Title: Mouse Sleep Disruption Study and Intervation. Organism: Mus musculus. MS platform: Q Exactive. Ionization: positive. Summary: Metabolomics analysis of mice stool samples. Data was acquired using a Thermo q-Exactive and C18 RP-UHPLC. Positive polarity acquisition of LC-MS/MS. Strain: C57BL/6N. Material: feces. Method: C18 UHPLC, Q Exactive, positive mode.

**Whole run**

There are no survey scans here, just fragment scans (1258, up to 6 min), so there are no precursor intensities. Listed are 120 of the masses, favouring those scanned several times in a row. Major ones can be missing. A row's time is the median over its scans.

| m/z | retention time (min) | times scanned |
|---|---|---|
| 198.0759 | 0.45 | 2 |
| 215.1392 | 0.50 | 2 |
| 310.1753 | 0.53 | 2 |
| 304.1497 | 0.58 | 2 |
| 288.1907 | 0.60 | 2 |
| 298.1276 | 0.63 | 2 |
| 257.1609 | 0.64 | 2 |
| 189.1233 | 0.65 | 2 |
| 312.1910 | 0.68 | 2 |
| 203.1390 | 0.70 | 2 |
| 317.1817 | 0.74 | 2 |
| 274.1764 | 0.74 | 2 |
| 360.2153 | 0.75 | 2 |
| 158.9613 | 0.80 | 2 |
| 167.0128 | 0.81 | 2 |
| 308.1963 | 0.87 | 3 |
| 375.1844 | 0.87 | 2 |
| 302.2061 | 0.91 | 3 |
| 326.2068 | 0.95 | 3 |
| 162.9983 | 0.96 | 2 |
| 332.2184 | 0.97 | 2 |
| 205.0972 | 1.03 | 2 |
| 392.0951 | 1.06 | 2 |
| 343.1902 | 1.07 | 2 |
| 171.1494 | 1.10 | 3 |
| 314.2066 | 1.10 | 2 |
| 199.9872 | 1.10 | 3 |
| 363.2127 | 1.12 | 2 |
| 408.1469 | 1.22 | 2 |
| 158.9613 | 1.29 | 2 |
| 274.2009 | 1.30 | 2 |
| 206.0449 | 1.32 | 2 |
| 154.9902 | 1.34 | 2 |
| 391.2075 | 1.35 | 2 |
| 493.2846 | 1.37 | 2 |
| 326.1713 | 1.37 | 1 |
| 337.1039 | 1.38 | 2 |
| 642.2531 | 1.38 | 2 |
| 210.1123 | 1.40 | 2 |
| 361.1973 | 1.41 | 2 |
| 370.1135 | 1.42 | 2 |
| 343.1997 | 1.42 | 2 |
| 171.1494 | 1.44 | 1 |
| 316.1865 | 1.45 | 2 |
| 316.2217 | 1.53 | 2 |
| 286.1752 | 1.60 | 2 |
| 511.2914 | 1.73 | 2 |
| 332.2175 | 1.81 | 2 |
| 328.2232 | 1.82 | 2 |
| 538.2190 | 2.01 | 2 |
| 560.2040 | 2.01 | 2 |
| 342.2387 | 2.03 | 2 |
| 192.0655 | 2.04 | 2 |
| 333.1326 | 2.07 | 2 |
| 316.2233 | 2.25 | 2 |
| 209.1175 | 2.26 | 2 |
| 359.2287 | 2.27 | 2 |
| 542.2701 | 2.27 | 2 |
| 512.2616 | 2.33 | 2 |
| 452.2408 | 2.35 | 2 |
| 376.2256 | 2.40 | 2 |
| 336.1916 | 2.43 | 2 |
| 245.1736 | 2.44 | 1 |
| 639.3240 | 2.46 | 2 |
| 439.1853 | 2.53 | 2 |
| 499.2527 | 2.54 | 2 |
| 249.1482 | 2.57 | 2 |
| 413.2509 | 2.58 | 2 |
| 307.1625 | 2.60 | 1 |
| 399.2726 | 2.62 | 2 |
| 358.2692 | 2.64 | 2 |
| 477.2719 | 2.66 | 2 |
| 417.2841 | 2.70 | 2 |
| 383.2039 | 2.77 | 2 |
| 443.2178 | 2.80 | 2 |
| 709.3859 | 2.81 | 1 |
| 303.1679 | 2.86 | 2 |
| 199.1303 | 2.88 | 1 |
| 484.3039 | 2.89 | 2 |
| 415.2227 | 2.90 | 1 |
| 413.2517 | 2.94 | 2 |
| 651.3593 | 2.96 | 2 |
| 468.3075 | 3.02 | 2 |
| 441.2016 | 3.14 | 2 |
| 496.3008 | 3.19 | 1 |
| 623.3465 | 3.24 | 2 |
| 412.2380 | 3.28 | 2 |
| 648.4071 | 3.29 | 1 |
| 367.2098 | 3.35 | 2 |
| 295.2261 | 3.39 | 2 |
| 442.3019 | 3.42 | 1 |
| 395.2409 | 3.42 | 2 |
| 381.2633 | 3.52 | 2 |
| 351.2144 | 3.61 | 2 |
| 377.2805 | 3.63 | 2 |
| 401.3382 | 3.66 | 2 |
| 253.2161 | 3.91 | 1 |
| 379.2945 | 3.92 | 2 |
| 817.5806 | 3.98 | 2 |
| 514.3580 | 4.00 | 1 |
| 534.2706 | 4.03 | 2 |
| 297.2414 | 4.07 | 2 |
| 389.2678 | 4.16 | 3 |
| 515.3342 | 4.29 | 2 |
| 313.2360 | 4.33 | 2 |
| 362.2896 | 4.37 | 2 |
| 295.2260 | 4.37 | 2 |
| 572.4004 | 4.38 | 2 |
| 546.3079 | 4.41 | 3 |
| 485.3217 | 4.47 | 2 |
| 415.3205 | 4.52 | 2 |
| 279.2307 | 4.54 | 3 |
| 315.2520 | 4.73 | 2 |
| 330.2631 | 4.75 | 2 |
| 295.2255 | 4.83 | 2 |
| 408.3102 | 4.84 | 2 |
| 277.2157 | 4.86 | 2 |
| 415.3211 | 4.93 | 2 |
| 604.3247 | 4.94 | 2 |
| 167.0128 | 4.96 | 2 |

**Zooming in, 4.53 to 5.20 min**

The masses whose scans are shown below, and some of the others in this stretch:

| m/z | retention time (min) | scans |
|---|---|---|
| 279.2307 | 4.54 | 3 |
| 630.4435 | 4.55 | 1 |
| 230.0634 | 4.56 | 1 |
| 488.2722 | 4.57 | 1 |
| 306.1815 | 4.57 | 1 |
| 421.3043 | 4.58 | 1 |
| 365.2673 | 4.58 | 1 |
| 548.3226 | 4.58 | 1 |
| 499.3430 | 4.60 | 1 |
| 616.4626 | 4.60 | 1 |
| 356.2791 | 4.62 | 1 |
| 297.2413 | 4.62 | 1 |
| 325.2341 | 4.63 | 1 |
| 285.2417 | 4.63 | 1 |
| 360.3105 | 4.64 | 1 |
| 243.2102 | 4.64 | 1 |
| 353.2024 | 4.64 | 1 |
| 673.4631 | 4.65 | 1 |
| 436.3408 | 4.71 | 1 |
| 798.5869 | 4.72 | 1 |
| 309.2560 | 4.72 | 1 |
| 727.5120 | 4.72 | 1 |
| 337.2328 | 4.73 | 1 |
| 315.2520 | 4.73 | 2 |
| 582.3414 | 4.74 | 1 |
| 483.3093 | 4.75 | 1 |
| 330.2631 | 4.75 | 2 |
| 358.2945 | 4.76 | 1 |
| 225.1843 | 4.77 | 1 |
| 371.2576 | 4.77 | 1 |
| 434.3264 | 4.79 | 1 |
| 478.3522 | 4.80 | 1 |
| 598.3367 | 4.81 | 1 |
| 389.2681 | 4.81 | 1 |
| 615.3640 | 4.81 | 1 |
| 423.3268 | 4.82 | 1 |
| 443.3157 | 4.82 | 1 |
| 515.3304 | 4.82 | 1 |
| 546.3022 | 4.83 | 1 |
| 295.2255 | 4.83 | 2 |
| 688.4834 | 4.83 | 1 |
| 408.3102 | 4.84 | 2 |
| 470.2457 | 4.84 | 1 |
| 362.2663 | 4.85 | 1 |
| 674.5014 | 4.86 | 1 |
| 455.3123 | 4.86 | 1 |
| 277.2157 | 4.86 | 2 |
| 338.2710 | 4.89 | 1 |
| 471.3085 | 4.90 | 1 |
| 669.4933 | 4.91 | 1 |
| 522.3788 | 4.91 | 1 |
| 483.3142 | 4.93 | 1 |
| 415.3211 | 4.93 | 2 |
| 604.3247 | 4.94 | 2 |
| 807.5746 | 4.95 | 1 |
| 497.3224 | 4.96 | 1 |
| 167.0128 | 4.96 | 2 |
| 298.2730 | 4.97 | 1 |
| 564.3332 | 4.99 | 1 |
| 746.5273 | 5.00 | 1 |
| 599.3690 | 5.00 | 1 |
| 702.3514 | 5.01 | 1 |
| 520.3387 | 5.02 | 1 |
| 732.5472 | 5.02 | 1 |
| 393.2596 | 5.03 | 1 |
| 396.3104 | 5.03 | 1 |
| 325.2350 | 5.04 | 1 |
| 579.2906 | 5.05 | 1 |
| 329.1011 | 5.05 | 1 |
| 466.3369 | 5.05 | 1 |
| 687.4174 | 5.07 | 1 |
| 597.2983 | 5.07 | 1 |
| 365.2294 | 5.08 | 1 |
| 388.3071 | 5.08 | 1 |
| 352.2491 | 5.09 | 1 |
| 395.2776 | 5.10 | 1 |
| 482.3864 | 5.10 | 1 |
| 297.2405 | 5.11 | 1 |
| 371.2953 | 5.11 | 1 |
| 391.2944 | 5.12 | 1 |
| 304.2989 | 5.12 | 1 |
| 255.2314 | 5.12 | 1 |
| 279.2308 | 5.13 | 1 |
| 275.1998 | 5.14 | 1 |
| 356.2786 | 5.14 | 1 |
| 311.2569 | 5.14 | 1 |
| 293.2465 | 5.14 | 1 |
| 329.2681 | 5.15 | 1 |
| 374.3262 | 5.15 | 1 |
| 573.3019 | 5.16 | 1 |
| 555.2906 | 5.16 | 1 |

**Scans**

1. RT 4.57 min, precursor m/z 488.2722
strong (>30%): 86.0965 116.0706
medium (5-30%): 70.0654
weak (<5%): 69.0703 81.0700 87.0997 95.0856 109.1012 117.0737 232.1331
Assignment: Tentative composition C26H38N3O6+. This scan alone may not settle the call. Confidence 0.78.
Annotated peaks:
  70.0654 C4H8N+
  86.0965 C5H12N+
  109.1012 C8H13+
  116.0706 C5H10NO2+

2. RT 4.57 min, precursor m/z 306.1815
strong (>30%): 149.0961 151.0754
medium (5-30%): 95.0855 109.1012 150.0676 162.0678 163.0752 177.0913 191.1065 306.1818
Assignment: Formula candidates: C16H24N3O3+, score 0.70. If right, neutral C16H23N3O3, [M+H]+. Under C16H24N3O3+: fragments: 191.1065 C12H15O2+, 177.0913 C11H13O2+, 163.0752 C10H11O2+, 151.0754 C9H11O2+, 149.0961 C10H13O+, 109.1012 C8H13+, 95.0855 C7H11+.

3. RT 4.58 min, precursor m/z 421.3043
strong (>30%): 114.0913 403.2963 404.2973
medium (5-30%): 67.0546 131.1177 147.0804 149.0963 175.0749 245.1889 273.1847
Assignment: C24H41N2O4+; most likely C24H40N2O4 as [M+H]+. No structure assigned. Confidence 0.81.
Annotated peaks:
  67.0546 C5H7+
  114.0913 C6H12NO+
  131.1177 C6H15N2O+
  147.0804 C10H11O+
  149.0963 C10H13O+
  175.0749 C11H11O2+
  245.1889 C17H25O+
  273.1847 C18H25O2+
  403.2963 C24H39N2O3+

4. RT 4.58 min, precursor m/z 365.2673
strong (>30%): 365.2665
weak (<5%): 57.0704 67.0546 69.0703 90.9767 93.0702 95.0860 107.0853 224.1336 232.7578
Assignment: Tentative composition C22H37O4+. This scan alone may not settle the call. Confidence 0.87.
Annotated peaks:
  57.0704 C4H9+
  67.0546 C5H7+
  69.0703 C5H9+
  93.0702 C7H9+
  95.0860 C7H11+
  107.0853 C8H11+
  365.2665 C22H37O4+ (precursor)

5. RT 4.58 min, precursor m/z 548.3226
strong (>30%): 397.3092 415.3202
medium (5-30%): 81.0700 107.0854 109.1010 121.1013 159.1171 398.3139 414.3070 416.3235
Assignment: C27H50NO8S+; most likely C27H46O8S as [M+NH4]+. No structure assigned.

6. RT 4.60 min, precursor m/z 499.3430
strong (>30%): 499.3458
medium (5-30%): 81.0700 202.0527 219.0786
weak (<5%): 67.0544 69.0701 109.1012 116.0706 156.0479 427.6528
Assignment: Small ions: 116.0706 C5H10NO2+, 109.1012 C8H13+, 81.0700 C6H9+, 69.0701 C5H9+, 67.0544 C5H7+.

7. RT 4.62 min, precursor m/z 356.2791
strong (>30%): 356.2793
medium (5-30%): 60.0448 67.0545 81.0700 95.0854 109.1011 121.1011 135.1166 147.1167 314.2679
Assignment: C20H38NO4+; most likely C20H37NO4 as [M+H]+. No structure assigned. Confidence 0.76.
Annotated peaks:
  60.0448 C2H6NO+
  67.0545 C5H7+
  81.0700 C6H9+
  95.0854 C7H11+
  109.1011 C8H13+
  121.1011 C9H13+
  135.1166 C10H15+
  147.1167 C11H15+
  314.2679 C18H36NO3+
  356.2793 C20H38NO4+ (precursor)

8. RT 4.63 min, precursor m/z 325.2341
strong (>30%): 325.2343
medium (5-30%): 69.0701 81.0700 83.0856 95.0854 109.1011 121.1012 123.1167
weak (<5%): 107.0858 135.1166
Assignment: Tentative composition C17H34NaO4+. Confidence 0.76.
Annotated peaks:
  69.0701 C5H9+
  81.0700 C6H9+
  83.0856 C6H11+
  95.0854 C7H11+
  107.0858 C8H11+
  109.1011 C8H13+
  121.1012 C9H13+
  123.1167 C9H15+
  135.1166 C10H15+
  325.2343 C17H34NaO4+ (precursor)

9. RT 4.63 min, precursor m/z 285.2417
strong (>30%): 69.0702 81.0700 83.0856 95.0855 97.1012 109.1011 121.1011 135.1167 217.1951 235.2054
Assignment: Composition C17H33O3+; not identified further. Confidence 1.00. Class: Fatty Acyls.
Annotated peaks:
  69.0702 C5H9+
  81.0700 C6H9+
  83.0856 C6H11+
  95.0855 C7H11+
  97.1012 C7H13+
  109.1011 C8H13+
  121.1011 C9H13+
  135.1167 C10H15+
  217.1951 C16H25+
  235.2054 C16H27O+

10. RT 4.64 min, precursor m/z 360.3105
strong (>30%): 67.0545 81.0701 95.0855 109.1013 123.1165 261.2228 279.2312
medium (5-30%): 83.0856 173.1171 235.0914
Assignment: C20H42NO4+; most likely C20H38O4 as [M+NH4]+. No structure assigned. Confidence 0.88.
Annotated peaks:
  67.0545 C5H7+
  81.0701 C6H9+
  83.0856 C6H11+
  95.0855 C7H11+
  109.1013 C8H13+
  123.1165 C9H15+
  173.1171 C9H17O3+
  261.2228 C18H29O+
  279.2312 C18H31O2+

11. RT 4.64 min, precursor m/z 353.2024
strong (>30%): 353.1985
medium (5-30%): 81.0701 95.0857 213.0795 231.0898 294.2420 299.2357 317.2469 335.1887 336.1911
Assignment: Small ions: 95.0857 C7H11+, 81.0701 C6H9+.

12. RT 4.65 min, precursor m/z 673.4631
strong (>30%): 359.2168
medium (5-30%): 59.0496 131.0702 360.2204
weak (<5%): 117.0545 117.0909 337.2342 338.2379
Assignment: Formula candidates: C35H65N2O10+, score 0.10. Small ions: 59.0496 C3H7O+.

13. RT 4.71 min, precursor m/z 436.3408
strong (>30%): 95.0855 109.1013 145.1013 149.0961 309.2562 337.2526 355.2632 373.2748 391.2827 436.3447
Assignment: C26H46NO4+; most likely C26H42O4 as [M+NH4]+. No structure assigned. Confidence 0.88.
Structure candidates for C26H42O4 [M+NH4]+, most likely first:
  CCOC(=O)CCC(C)C1CCC2C3CCC4CC(O)CCC4(C)C3CC(=O)C12C (in silico), p=13%
  COC(=O)CCC(C)C1CCC2C3CCC4CC(OC)CCC4(C)C3CC(=O)C12C, p=6%
  none of these, p=81%
Annotated peaks:
  95.0855 C7H11+
  109.1013 C8H13+
  145.1013 C11H13+
  149.0961 C10H13O+
  309.2562 C23H33+
  337.2526 C24H33O+
  355.2632 C24H35O2+
  373.2748 C24H37O3+
  391.2827 C24H39O4+
  436.3447 C26H46NO4+ (precursor)

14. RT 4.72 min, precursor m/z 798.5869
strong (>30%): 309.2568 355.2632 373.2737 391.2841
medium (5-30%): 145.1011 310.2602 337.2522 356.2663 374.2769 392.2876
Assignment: Likely 12-Ketolithocholic acid, CC(CCC(=O)O)C1CCC2C3CCC4CC(O)CCC4(C)C3CC(=O)C12C or a close isomer (C24H38O4, [2M+NH4]+). Another ion of the same compound would help confirm this. Confidence 0.78.
Annotated peaks:
  145.1011 C11H13+
  309.2568 C23H33+
  337.2522 C24H33O+
  355.2632 C24H35O2+
  373.2737 C24H37O3+
  391.2841 C24H39O4+

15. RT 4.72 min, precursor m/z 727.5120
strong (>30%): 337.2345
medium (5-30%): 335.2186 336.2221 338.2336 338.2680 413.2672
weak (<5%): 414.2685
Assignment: Tentative composition C42H72NaO8+. Confidence 0.65.
Annotated peaks:
  335.2186 C18H32NaO4+
  337.2345 C18H34NaO4+

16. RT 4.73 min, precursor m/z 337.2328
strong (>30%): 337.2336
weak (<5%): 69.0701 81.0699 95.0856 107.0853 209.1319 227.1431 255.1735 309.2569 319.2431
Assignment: Tentative composition C18H34NaO4+. This scan alone may not settle the call. Confidence 0.58.
Structure candidates for C18H34O4 [M+Na]+, most likely first:
  18-hydroxy-(9,10)-epoxy-octadecanoate, O=C(O)CCCCCCCC1OC1CCCCCCCCO, p=12%
  8-hydroxy-8-(3-octyloxiran-2-yl)octanoic acid, CCCCCCCCC1OC1C(O)CCCCCCC(=O)O, p=3%
  none of these, p=85%
Annotated peaks:
  69.0701 C5H9+
  81.0699 C6H9+
  95.0856 C7H11+
  107.0853 C8H11+
  337.2336 C18H34NaO4+ (precursor)

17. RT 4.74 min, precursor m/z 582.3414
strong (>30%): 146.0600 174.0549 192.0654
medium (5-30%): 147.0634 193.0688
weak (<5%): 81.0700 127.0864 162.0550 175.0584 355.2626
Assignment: Tentative composition C34H48NO7+. Confidence 0.51.
Annotated peaks:
  146.0600 C9H8NO+
  174.0549 C10H8NO2+
  192.0654 C10H10NO3+

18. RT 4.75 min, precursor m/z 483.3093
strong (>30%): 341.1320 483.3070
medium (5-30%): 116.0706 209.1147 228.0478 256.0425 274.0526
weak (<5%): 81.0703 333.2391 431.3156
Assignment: Small ions: 116.0706 C5H10NO2+, 81.0703 C6H9+.

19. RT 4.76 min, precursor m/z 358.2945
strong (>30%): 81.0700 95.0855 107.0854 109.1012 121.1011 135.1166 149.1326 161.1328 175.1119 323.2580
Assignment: Tentative composition C20H40NO4+. Confidence 0.62.
Annotated peaks:
  81.0700 C6H9+
  95.0855 C7H11+
  107.0854 C8H11+
  109.1012 C8H13+
  121.1011 C9H13+
  135.1166 C10H15+
  149.1326 C11H17+
  161.1328 C12H17+
  175.1119 C12H15O+
  323.2580 C20H35O3+

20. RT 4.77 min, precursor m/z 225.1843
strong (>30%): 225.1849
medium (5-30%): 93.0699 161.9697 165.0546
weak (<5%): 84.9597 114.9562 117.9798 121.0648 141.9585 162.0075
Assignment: Tentative composition C14H25O2+.

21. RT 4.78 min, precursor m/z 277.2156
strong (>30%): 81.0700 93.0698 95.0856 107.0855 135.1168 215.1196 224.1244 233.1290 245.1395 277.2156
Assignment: Composition C18H29O2+; not identified further. Confidence 0.97.
Annotated peaks:
  81.0700 C6H9+
  93.0698 C7H9+
  95.0856 C7H11+
  107.0855 C8H11+
  135.1168 C10H15+
  277.2156 C18H29O2+ (precursor)

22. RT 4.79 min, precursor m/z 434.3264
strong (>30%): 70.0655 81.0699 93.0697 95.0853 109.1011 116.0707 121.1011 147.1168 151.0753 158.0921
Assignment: Tentative composition C26H44NO4+. Confidence 0.84.
Annotated peaks:
  70.0655 C4H8N+
  81.0699 C6H9+
  93.0697 C7H9+
  95.0853 C7H11+
  109.1011 C8H13+
  116.0707 C5H10NO2+
  121.1011 C9H13+
  147.1168 C11H15+
  151.0753 C9H11O2+

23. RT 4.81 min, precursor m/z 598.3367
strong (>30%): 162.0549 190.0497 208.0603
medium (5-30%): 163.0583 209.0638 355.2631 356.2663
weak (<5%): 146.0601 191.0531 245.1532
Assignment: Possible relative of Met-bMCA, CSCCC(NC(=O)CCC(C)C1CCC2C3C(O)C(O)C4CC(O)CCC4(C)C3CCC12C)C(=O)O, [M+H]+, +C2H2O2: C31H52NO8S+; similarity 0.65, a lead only.

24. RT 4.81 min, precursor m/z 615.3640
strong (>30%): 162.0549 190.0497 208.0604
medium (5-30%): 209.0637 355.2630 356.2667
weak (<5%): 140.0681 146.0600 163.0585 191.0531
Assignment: Tentative composition C34H51N2O8+. Confidence 0.65.
Annotated peaks:
  162.0549 C9H8NO2+
  190.0497 C10H8NO3+
  208.0604 C10H10NO4+
  355.2630 C24H35O2+

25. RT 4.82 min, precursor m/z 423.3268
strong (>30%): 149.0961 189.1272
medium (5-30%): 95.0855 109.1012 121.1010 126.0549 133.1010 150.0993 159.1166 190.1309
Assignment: Tentative composition C29H43O2+. Confidence 0.84.
Annotated peaks:
  95.0855 C7H11+
  109.1012 C8H13+
  121.1010 C9H13+
  133.1010 C10H13+
  149.0961 C10H13O+
  159.1166 C12H15+
  189.1272 C13H17O+

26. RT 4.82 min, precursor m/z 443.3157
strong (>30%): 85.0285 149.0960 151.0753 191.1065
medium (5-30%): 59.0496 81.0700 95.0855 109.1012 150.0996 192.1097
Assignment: Composition C28H43O4+; not identified further. Confidence 1.00.
Annotated peaks:
  59.0496 C3H7O+
  81.0700 C6H9+
  85.0285 C4H5O2+
  95.0855 C7H11+
  109.1012 C8H13+
  149.0960 C10H13O+
  151.0753 C9H11O2+
  191.1065 C12H15O2+

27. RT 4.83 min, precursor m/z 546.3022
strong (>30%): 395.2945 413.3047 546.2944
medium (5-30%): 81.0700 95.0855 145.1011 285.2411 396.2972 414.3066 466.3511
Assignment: Small ions: 145.1011 C11H13+, 95.0855 C7H11+, 81.0700 C6H9+.

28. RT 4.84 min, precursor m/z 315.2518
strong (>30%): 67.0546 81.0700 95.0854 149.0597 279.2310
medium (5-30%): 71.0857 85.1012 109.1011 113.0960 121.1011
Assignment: C18H35O4+; most likely C18H34O4 as [M+H]+. No structure assigned. Confidence 0.75.
Annotated peaks:
  67.0546 C5H7+
  71.0857 C5H11+
  81.0700 C6H9+
  85.1012 C6H13+
  95.0854 C7H11+
  109.1011 C8H13+
  113.0960 C7H13O+
  121.1011 C9H13+
  279.2310 C18H31O2+

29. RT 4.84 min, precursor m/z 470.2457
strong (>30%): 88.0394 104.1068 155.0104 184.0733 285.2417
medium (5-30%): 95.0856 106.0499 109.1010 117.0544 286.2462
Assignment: Small ions: 117.0544 C5H9O3+, 109.1010 C8H13+, 106.0499 C3H8NO3+, 104.1068 C5H14NO+, 95.0856 C7H11+, 88.0394 C3H6NO2+.

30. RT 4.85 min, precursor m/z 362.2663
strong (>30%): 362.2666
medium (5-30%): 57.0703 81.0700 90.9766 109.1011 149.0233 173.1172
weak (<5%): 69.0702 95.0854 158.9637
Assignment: C20H37NNaO3+; most likely C20H37NO3 as [M+Na]+. No structure assigned. Confidence 0.72.
Annotated peaks:
  57.0703 C4H9+
  69.0702 C5H9+
  81.0700 C6H9+
  95.0854 C7H11+
  109.1011 C8H13+
  173.1172 C9H17O3+
  362.2666 C20H37NNaO3+ (precursor)

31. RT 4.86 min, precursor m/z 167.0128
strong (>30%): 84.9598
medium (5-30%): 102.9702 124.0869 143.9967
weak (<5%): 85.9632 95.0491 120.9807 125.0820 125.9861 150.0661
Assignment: Likely inorganic or metal-containing ion. Confidence 0.80.

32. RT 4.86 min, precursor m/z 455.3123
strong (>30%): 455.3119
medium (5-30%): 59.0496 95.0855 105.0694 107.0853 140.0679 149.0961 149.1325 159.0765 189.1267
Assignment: Small ions: 149.1325 C11H17+, 107.0853 C8H11+, 105.0694 C8H9+, 95.0855 C7H11+, 59.0496 C3H7O+.

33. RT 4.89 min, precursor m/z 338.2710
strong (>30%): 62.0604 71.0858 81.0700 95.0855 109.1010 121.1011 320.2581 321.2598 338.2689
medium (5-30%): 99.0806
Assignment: A weak lead: NAE 18:3;O, C20H35NO3, [M+H]+. Confidence 0.70.
Annotated peaks:
  62.0604 C2H8NO+
  71.0858 C5H11+
  81.0700 C6H9+
  95.0855 C7H11+
  99.0806 C6H11O+
  109.1010 C8H13+
  121.1011 C9H13+
  320.2581 C20H34NO2+
  338.2689 C20H36NO3+ (precursor)

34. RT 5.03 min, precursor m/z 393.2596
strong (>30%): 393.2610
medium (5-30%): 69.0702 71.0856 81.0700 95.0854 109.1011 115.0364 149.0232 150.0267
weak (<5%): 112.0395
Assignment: C21H38NaO5+; most likely C21H38O5 as [M+Na]+. No structure assigned. Confidence 0.90.
Annotated peaks:
  69.0702 C5H9+
  71.0856 C5H11+
  81.0700 C6H9+
  95.0854 C7H11+
  109.1011 C8H13+
  115.0364 C3H8NaO3+
  393.2610 C21H38NaO5+ (precursor)

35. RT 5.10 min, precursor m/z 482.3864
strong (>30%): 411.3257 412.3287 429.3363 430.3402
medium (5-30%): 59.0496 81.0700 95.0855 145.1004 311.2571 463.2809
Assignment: C28H52NO5+; most likely C28H48O5 as [M+NH4]+. No structure assigned. Confidence 0.96.
Structure candidates for C28H48O5 [M+NH4]+, most likely first:
  CC(CCC(C)C1CCC2C3C(O)CC4CC(O)CCC4(C)C3CC(O)C12C)C(C)C(=O)O, p=5%
  CCC1C(O)C2C3CCC(C(C)CC(C)C(=O)O)C3(C)C(O)CC2C2(C)CCC(O)CC12C, p=4%
  CCC1C2CC(O)CCC2(C)C2CC(O)C3(C)C(C(C)CC(C)C(=O)O)CCC3C2C1(C)O, p=3%
  none of these, p=88%
Annotated peaks:
  59.0496 C3H7O+
  81.0700 C6H9+
  95.0855 C7H11+
  145.1004 C11H13+
  311.2571 C19H35O3+
  411.3257 C28H43O2+
  429.3363 C28H45O3+

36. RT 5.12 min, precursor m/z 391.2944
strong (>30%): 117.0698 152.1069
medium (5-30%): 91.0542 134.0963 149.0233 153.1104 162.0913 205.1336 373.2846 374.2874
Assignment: C23H39N2O3+; most likely C23H38N2O3 as [M+H]+. No structure assigned. Confidence 0.99.
Structure candidates for C23H38N2O3 [M+H]+, most likely first:
  CCCCCCCCCCC(=O)NC(C)C(=O)NC(CO)Cc1ccccc1 (in silico), p=16%
  none of these, p=84%
Annotated peaks:
  91.0542 C7H7+
  117.0698 C9H9+
  134.0963 C9H12N+
  149.0233 C8H5O3+
  152.1069 C9H14NO+
  162.0913 C10H12NO+
  205.1336 C12H17N2O+
  373.2846 C23H37N2O2+

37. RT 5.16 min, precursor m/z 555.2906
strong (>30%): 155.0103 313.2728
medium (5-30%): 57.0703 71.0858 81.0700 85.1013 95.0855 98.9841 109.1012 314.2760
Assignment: Probably LPI 16:0, C25H49O12P, as [M+H-H2O]+. Confidence 0.83.
Annotated peaks:
  57.0703 C4H9+
  71.0858 C5H11+
  81.0700 C6H9+
  85.1013 C6H13+
  95.0855 C7H11+
  98.9841 H4O4P+
  109.1012 C8H13+
  155.0103 C3H8O5P+
  313.2728 C19H37O3+

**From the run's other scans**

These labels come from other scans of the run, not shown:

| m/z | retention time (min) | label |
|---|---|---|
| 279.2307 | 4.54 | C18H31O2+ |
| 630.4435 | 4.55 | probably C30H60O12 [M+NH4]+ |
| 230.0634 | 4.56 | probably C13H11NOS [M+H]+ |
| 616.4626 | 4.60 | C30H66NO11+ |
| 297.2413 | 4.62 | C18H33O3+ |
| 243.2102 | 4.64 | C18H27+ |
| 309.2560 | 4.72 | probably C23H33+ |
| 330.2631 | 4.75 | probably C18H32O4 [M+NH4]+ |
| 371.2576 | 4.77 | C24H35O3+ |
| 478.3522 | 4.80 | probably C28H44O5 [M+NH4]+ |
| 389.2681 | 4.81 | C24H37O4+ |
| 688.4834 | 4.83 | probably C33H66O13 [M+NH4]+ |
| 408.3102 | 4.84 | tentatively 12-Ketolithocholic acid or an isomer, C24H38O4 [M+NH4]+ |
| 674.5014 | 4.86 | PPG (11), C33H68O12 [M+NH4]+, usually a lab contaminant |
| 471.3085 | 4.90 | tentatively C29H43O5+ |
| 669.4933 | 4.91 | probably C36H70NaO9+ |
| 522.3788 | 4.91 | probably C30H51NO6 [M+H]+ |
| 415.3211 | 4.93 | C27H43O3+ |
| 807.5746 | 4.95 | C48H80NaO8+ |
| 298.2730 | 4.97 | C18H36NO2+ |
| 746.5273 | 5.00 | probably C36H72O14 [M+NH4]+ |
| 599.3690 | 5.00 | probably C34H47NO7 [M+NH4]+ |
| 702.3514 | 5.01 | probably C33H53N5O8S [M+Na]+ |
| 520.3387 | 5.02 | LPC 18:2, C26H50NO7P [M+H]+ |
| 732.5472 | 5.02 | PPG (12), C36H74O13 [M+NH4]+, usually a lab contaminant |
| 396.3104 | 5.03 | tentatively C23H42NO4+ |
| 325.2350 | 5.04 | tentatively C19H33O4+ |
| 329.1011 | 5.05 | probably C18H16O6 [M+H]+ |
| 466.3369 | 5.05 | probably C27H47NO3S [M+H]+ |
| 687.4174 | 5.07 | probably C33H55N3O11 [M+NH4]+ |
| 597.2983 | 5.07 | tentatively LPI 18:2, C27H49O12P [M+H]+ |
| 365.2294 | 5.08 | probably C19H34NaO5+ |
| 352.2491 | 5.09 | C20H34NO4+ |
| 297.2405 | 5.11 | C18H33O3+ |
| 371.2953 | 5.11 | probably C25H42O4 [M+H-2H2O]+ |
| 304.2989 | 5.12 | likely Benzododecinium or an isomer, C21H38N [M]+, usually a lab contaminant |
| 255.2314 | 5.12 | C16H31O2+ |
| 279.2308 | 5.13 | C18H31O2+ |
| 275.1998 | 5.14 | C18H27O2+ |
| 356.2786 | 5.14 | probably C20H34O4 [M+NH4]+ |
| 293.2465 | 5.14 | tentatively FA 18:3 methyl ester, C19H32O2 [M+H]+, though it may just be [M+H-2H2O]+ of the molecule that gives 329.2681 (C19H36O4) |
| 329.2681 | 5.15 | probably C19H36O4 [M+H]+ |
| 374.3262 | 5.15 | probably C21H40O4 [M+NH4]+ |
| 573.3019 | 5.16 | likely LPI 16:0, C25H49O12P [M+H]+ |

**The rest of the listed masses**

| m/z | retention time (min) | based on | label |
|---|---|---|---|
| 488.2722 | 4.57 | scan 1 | tentatively C26H38N3O6+ |
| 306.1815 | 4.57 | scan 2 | unlabelled |
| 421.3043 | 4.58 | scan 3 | probably C24H40N2O4 [M+H]+ |
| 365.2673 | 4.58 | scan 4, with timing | tentatively C22H37O4+, though it may just be [M+Na]+ of the molecule that gives 360.3105 (C20H38O4) |
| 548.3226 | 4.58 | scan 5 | probably C27H46O8S [M+NH4]+ |
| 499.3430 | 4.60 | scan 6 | unlabelled |
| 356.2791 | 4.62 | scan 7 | probably C20H37NO4 [M+H]+ |
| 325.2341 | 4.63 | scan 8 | tentatively C17H34NaO4+ |
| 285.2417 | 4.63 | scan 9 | C17H33O3+ |
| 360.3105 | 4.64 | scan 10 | probably C20H38O4 [M+NH4]+ |
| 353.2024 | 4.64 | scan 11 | unlabelled |
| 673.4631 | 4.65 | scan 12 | unlabelled |
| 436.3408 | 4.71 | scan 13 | probably C26H42O4 [M+NH4]+ |
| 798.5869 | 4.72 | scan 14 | likely 12-Ketolithocholic acid or an isomer, C24H38O4 [2M+NH4]+ |
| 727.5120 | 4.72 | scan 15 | tentatively C42H72NaO8+ |
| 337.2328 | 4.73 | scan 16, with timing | probably [M+Na]+ of the molecule that gives 315.2520 (C18H34O4) |
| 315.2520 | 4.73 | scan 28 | probably C18H34O4 [M+H]+ |
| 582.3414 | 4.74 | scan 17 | tentatively C34H48NO7+ |
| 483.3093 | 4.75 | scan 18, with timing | probably [M+Na]+ of the molecule that gives 478.3522 (C28H44O5) |
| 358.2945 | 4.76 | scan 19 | tentatively C20H40NO4+ |
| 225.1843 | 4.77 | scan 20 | tentatively C14H25O2+ |
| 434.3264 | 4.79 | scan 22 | tentatively C26H44NO4+ |
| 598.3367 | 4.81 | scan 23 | unlabelled |
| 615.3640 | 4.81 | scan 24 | tentatively C34H51N2O8+ |
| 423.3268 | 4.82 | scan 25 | tentatively C29H43O2+ |
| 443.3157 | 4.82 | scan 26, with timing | probably [M+H-H2O]+ of the molecule that gives 478.3522 (C28H44O5) |
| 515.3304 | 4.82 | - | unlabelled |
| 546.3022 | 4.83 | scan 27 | unlabelled |
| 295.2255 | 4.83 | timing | probably [M+H-H2O]+ of the molecule that gives 330.2631 (C18H32O4) |
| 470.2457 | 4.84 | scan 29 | unlabelled |
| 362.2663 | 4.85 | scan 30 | probably C20H37NO3 [M+Na]+ |
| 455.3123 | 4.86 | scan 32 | unlabelled |
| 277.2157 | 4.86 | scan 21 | C18H29O2+ |
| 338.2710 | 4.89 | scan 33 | tentatively NAE 18:3;O, C20H35NO3 [M+H]+ |
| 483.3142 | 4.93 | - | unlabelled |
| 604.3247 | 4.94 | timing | probably [M+Na]+ of the molecule that gives 599.3690 (C34H47NO7) |
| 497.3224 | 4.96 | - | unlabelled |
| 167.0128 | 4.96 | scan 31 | probably an inorganic or metal-containing ion |
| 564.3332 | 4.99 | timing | probably [M+H-H2O]+ of the molecule that gives 599.3690 (C34H47NO7) |
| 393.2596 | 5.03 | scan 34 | probably C21H38O5 [M+Na]+ |
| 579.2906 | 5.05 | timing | probably [M+H-H2O]+ of the molecule that gives 597.2983 (tentatively LPI 18:2) |
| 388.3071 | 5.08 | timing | probably [M+NH4]+ of the molecule that gives 393.2596 (C21H38O5) |
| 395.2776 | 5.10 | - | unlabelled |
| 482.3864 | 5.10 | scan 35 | probably C28H48O5 [M+NH4]+ |
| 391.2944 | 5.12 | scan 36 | probably C23H38N2O3 [M+H]+ |
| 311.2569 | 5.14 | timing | probably [M+H-H2O]+ of the molecule that gives 329.2681 (C19H36O4) |
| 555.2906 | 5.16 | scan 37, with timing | probably [M+H-H2O]+ of the molecule that gives 573.3019 (likely LPI 16:0) |

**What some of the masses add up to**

- At 4.73 min, 2 masses probably come from one molecule, C18H34O4: 315.2520 [M+H]+ and 337.2328 [M+Na]+.
- At 4.75 min, 2 masses probably come from one molecule, C18H32O4: 330.2631 [M+NH4]+ and 295.2255 [M+H-H2O]+.
- At 4.80 min, 3 masses probably come from one molecule, C28H44O5: 478.3522 [M+NH4]+, 483.3093 [M+Na]+ and 443.3157 [M+H-H2O]+.
- At 5.00 min, 3 masses probably come from one molecule, C34H47NO7: 599.3690 [M+NH4]+, 604.3247 [M+Na]+ and 564.3332 [M+H-H2O]+.
- At 5.03 min, 2 masses probably come from one molecule, C21H38O5: 393.2596 [M+Na]+ and 388.3071 [M+NH4]+.
- At 5.07 min, 2 masses probably come from one molecule, tentatively LPI 18:2 (C27H49O12P): 597.2983 [M+H]+ and 579.2906 [M+H-H2O]+.
- At 5.15 min, 2 masses probably come from one molecule, C19H36O4: 329.2681 [M+H]+ and 311.2569 [M+H-H2O]+.
- At 5.16 min, 2 masses probably come from one molecule, likely LPI 16:0 (C25H49O12P): 573.3019 [M+H]+ and 555.2906 [M+H-H2O]+.